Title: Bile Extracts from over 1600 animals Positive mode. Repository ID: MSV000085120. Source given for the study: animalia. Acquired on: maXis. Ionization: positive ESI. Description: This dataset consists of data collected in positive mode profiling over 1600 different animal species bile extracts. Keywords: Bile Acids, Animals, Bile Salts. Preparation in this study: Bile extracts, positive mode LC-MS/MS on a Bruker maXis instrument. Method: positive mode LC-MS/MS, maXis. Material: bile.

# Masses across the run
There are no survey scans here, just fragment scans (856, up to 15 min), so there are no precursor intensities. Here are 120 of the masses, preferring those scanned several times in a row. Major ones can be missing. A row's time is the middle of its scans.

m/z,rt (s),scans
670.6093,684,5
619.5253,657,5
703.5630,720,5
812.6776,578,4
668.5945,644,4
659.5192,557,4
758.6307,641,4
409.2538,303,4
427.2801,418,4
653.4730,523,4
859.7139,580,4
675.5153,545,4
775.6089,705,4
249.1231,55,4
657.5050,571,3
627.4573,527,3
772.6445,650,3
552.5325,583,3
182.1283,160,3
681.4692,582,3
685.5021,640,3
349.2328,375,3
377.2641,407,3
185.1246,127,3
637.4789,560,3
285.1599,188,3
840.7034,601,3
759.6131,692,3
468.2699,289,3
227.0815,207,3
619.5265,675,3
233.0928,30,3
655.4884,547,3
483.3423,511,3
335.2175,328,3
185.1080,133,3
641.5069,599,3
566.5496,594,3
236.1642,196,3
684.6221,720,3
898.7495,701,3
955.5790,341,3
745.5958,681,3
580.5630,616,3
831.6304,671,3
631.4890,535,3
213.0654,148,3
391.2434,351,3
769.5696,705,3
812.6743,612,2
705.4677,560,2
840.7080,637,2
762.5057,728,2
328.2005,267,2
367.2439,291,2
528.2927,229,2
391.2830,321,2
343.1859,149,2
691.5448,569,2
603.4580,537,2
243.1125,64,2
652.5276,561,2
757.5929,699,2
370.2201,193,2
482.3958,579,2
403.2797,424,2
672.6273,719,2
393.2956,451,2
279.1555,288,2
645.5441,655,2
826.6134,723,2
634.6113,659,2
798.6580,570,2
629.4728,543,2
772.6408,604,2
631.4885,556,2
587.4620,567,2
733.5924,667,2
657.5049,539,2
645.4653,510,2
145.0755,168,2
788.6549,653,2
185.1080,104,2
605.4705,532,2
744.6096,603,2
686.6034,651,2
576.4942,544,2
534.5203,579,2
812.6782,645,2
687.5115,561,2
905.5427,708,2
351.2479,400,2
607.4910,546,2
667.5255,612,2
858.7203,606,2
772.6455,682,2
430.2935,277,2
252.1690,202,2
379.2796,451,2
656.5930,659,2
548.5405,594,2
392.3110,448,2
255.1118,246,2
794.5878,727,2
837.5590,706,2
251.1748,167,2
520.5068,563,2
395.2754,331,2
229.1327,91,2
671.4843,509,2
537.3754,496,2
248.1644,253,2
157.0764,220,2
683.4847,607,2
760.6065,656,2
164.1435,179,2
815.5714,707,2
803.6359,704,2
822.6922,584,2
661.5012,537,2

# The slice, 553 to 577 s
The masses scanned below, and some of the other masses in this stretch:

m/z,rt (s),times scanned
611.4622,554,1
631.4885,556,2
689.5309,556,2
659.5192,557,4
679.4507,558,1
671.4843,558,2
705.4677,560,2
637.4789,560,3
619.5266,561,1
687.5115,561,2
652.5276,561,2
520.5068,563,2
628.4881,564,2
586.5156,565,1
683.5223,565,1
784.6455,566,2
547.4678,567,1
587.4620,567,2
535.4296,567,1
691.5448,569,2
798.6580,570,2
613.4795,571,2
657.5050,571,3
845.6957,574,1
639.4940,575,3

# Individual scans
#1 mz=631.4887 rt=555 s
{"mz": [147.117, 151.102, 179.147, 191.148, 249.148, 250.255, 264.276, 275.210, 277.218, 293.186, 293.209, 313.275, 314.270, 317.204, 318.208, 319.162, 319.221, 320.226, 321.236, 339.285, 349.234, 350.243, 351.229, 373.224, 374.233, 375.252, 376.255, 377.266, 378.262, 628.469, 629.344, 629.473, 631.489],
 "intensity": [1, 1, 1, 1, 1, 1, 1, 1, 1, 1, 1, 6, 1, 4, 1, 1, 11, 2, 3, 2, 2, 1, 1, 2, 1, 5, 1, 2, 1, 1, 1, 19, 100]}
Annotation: Ion formula C37H68NaO6+; adduct and structure open. Class: Glycerolipids.
Peaks: m/z 631.489 C37H68NaO6+ precursor; m/z 375.252 C21H36NaO4+; m/z 321.236 C18H34NaO3+; m/z 319.221 C18H32NaO3+; m/z 317.204 C18H30NaO3+; m/z 313.275 C19H37O3+; m/z 277.218 C18H29O2+

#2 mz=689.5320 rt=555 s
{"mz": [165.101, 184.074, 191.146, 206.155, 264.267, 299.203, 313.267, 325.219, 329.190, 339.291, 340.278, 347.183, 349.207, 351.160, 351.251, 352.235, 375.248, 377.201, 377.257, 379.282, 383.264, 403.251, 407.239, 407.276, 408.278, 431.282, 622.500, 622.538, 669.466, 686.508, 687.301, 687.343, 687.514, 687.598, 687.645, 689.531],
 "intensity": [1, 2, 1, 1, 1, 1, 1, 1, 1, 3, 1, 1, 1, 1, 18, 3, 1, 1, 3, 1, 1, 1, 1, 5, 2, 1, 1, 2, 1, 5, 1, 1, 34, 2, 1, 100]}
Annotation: Best ion formula, uncertain: C40H74NaO7+. This scan alone may not settle the call.

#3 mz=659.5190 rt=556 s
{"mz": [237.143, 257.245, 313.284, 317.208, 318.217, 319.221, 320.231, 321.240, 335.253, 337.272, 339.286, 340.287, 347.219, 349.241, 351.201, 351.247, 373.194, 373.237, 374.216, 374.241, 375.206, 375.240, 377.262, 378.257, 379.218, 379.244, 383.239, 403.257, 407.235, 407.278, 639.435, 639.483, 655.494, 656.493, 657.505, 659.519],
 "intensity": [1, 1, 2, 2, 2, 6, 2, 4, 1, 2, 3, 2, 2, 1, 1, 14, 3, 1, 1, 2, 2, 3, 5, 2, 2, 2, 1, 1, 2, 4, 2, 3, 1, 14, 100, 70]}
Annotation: Ion formula C39H72NaO6+; adduct and structure open.

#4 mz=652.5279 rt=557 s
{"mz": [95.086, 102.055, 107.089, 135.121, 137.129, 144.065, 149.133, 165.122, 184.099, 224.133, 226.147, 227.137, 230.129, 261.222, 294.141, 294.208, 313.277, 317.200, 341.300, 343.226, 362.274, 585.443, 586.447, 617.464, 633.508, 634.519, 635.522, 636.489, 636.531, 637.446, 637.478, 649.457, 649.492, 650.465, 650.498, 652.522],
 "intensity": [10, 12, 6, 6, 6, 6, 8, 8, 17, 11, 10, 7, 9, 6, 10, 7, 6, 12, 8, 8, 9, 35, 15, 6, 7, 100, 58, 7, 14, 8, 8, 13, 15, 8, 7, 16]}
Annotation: Best ion formula, uncertain: C42H70NO4+.
Peaks: m/z 652.522 C42H70NO4+ precursor; m/z 634.519 C42H68NO3+ loss of H2O; m/z 343.226 C22H31O3+; m/z 294.208 C17H28NO3+; m/z 261.222 C18H29O+; m/z 149.133 C11H17+; m/z 144.065 C6H10NO3+; m/z 102.055 C4H8NO2+; m/z 95.086 C7H11+

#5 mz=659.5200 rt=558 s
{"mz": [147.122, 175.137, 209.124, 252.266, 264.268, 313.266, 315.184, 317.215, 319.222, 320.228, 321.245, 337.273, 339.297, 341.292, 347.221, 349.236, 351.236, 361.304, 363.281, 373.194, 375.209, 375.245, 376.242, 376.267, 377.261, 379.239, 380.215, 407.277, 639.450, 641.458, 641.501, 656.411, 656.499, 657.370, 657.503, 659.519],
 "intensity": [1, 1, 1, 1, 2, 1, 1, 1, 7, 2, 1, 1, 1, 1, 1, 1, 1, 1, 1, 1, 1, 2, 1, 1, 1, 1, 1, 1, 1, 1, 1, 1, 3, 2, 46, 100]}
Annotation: Ion formula C39H72NaO6+; adduct and structure open.

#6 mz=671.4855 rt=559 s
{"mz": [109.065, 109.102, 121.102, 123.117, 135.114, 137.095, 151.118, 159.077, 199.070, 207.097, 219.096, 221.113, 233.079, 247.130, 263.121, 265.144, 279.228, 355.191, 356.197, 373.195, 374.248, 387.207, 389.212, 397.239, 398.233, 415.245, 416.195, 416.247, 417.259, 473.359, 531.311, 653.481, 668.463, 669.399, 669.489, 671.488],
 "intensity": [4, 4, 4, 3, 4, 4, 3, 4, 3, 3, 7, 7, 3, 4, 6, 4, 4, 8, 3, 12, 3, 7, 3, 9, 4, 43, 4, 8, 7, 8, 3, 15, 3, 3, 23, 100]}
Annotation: Fragments with one fitting formula: 123.117 C9H15+, 121.102 C9H13+, 109.102 C8H13+. No formula scored well. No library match.

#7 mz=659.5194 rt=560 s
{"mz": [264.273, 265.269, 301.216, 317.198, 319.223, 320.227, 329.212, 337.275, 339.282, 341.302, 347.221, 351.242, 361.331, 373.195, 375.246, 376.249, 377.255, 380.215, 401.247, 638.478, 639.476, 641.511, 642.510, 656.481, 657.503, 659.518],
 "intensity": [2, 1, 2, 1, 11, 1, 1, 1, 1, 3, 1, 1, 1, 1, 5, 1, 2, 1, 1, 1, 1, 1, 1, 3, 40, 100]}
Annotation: Ion formula C39H72NaO6+; adduct and structure open.

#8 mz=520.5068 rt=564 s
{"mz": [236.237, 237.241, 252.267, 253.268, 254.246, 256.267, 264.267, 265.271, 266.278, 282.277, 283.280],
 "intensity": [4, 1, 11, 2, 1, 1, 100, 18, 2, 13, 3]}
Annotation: ceramide; Cer 18:1;O2/16:0; C34H67NO3; [M+H-H2O]+. Double-bond positions are not determined.
Peaks: m/z 282.277 C18H36NO+; m/z 264.267 C18H34N+; m/z 252.267 C17H34N+; m/z 236.237 C16H30N+

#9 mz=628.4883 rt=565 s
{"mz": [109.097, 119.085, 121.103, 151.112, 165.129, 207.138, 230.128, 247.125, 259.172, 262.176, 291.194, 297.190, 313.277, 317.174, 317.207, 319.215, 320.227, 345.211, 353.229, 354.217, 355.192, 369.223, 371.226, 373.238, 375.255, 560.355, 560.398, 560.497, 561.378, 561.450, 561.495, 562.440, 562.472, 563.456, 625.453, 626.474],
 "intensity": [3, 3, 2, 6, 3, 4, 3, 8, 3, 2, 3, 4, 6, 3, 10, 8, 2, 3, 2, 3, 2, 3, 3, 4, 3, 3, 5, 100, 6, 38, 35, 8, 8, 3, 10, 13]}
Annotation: Candidate ion formulas, none certain: C39H66NO5+ 0.09. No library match.

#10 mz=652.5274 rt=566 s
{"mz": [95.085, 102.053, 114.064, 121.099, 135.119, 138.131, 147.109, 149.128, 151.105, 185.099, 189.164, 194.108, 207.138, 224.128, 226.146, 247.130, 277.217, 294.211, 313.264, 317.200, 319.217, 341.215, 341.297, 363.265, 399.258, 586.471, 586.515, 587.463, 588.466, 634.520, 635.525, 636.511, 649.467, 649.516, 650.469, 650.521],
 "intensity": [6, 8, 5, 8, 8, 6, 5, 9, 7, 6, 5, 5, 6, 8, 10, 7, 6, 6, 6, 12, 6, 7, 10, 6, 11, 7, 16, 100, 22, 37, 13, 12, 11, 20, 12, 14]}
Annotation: Losses from the precursor: H2O to 634.520. Fragments with one fitting formula: 102.053 C4H8NO2+. No formula scored well. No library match.

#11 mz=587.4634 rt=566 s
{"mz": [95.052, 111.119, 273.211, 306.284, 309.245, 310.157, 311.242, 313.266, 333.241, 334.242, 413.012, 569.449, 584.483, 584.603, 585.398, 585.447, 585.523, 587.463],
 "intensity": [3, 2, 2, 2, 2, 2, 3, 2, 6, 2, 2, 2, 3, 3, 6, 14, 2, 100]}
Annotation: Best ion formula, uncertain: C35H64NaO5+. This scan alone may not settle the call.

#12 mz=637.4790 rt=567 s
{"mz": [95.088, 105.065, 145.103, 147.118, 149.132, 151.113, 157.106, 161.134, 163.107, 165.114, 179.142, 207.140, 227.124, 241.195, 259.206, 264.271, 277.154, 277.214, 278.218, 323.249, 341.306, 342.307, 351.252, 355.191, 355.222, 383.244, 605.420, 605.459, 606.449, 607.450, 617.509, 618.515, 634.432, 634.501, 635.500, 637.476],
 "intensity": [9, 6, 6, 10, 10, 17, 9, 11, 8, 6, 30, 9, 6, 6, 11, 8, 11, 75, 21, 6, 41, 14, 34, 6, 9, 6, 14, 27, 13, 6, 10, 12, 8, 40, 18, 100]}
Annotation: No formula scored well. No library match.

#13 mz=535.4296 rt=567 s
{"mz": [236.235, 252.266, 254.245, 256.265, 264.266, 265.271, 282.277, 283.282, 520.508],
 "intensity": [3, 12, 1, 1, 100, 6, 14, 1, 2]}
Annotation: Candidate ion formulas, none certain: C28H59N2O7+ 0.12. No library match.

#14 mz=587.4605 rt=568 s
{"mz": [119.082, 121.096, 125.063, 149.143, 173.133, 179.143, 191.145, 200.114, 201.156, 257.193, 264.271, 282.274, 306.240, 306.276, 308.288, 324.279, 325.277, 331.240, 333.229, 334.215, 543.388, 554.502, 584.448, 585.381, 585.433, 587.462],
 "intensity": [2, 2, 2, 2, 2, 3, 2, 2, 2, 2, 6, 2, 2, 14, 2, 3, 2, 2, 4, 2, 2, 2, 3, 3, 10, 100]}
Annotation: Best ion formula, uncertain: C35H64NaO5+. This scan alone may not settle the call.

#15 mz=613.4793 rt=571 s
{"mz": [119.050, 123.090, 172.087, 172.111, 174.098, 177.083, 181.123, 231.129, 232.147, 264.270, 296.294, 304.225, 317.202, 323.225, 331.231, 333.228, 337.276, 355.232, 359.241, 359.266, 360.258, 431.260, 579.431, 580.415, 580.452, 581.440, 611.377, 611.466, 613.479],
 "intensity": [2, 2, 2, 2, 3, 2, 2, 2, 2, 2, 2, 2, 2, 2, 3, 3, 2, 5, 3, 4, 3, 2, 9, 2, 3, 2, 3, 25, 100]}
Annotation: Best ion formula, uncertain: C37H66NaO5+. This scan alone may not settle the call.

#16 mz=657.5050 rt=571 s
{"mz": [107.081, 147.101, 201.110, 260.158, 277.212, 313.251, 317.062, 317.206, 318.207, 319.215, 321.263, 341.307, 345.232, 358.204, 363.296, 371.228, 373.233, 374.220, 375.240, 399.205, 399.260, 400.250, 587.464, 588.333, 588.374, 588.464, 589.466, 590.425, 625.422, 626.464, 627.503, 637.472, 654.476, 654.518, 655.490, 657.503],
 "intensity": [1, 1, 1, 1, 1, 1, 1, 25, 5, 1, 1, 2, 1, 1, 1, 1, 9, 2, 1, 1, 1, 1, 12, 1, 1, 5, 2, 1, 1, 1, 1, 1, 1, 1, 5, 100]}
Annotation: Likely formula C39H70O6 ([M+Na]+, ion C39H70NaO6+). Class: Glycerolipids.
Peaks: m/z 657.503 C39H70NaO6+ precursor; m/z 373.233 C21H34NaO4+; m/z 341.307 C21H41O3+; m/z 319.215 C16H31O6+; m/z 317.206 C18H30NaO3+

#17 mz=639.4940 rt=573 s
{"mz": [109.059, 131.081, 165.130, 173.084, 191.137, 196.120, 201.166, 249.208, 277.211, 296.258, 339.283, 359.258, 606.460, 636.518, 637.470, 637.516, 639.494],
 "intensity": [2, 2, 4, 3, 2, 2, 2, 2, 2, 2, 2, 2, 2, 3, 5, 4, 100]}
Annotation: Best ion formula, uncertain: C39H68NaO5+. Another ion of the same compound would help confirm this.

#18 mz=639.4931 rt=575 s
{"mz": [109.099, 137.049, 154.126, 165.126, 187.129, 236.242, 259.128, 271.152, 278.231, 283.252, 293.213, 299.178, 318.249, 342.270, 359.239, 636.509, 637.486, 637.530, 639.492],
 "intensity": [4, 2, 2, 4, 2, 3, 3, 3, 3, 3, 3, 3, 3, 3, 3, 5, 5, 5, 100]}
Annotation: Best ion formula, uncertain: C39H68NaO5+. Another ion of the same compound would help confirm this.

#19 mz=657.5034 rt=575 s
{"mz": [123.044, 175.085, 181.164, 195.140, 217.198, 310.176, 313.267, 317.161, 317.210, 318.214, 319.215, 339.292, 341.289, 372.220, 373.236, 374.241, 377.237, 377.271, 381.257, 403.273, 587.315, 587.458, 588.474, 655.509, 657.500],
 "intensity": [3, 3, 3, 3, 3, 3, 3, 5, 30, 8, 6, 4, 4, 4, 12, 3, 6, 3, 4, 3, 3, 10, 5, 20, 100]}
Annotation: Likely formula C39H70O6 ([M+Na]+, ion C39H70NaO6+). Class: Glycerolipids. This scan alone may not settle the call.
Peaks: m/z 657.500 C39H70NaO6+ precursor; m/z 587.458 C35H64NaO5+ loss of C4H6O; m/z 381.257 C20H38NaO5+; m/z 377.271 C23H37O4+; m/z 373.236 C21H34NaO4+; m/z 339.292 C21H39O3+; m/z 123.044 C7H7O2+

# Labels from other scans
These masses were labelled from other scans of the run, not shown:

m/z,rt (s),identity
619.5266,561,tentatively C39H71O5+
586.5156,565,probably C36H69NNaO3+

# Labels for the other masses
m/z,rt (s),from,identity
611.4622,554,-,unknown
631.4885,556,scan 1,C37H68NaO6+
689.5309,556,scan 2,tentatively C40H74NaO7+
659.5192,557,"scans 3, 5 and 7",probably C39H72NaO6+
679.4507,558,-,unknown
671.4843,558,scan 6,unknown
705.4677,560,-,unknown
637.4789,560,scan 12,unknown
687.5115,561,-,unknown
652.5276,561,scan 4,tentatively C42H70NO4+
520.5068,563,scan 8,"Cer 18:1;O2/16:0, C34H67NO3 [M+H-H2O]+"
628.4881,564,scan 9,unknown
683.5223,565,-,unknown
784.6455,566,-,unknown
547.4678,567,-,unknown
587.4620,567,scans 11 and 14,tentatively C35H64NaO5+
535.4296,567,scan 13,unknown
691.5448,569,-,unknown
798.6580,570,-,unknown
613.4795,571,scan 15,tentatively C37H66NaO5+
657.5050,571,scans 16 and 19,probably C39H70O6 [M+Na]+
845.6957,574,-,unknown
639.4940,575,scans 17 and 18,tentatively C39H68NaO5+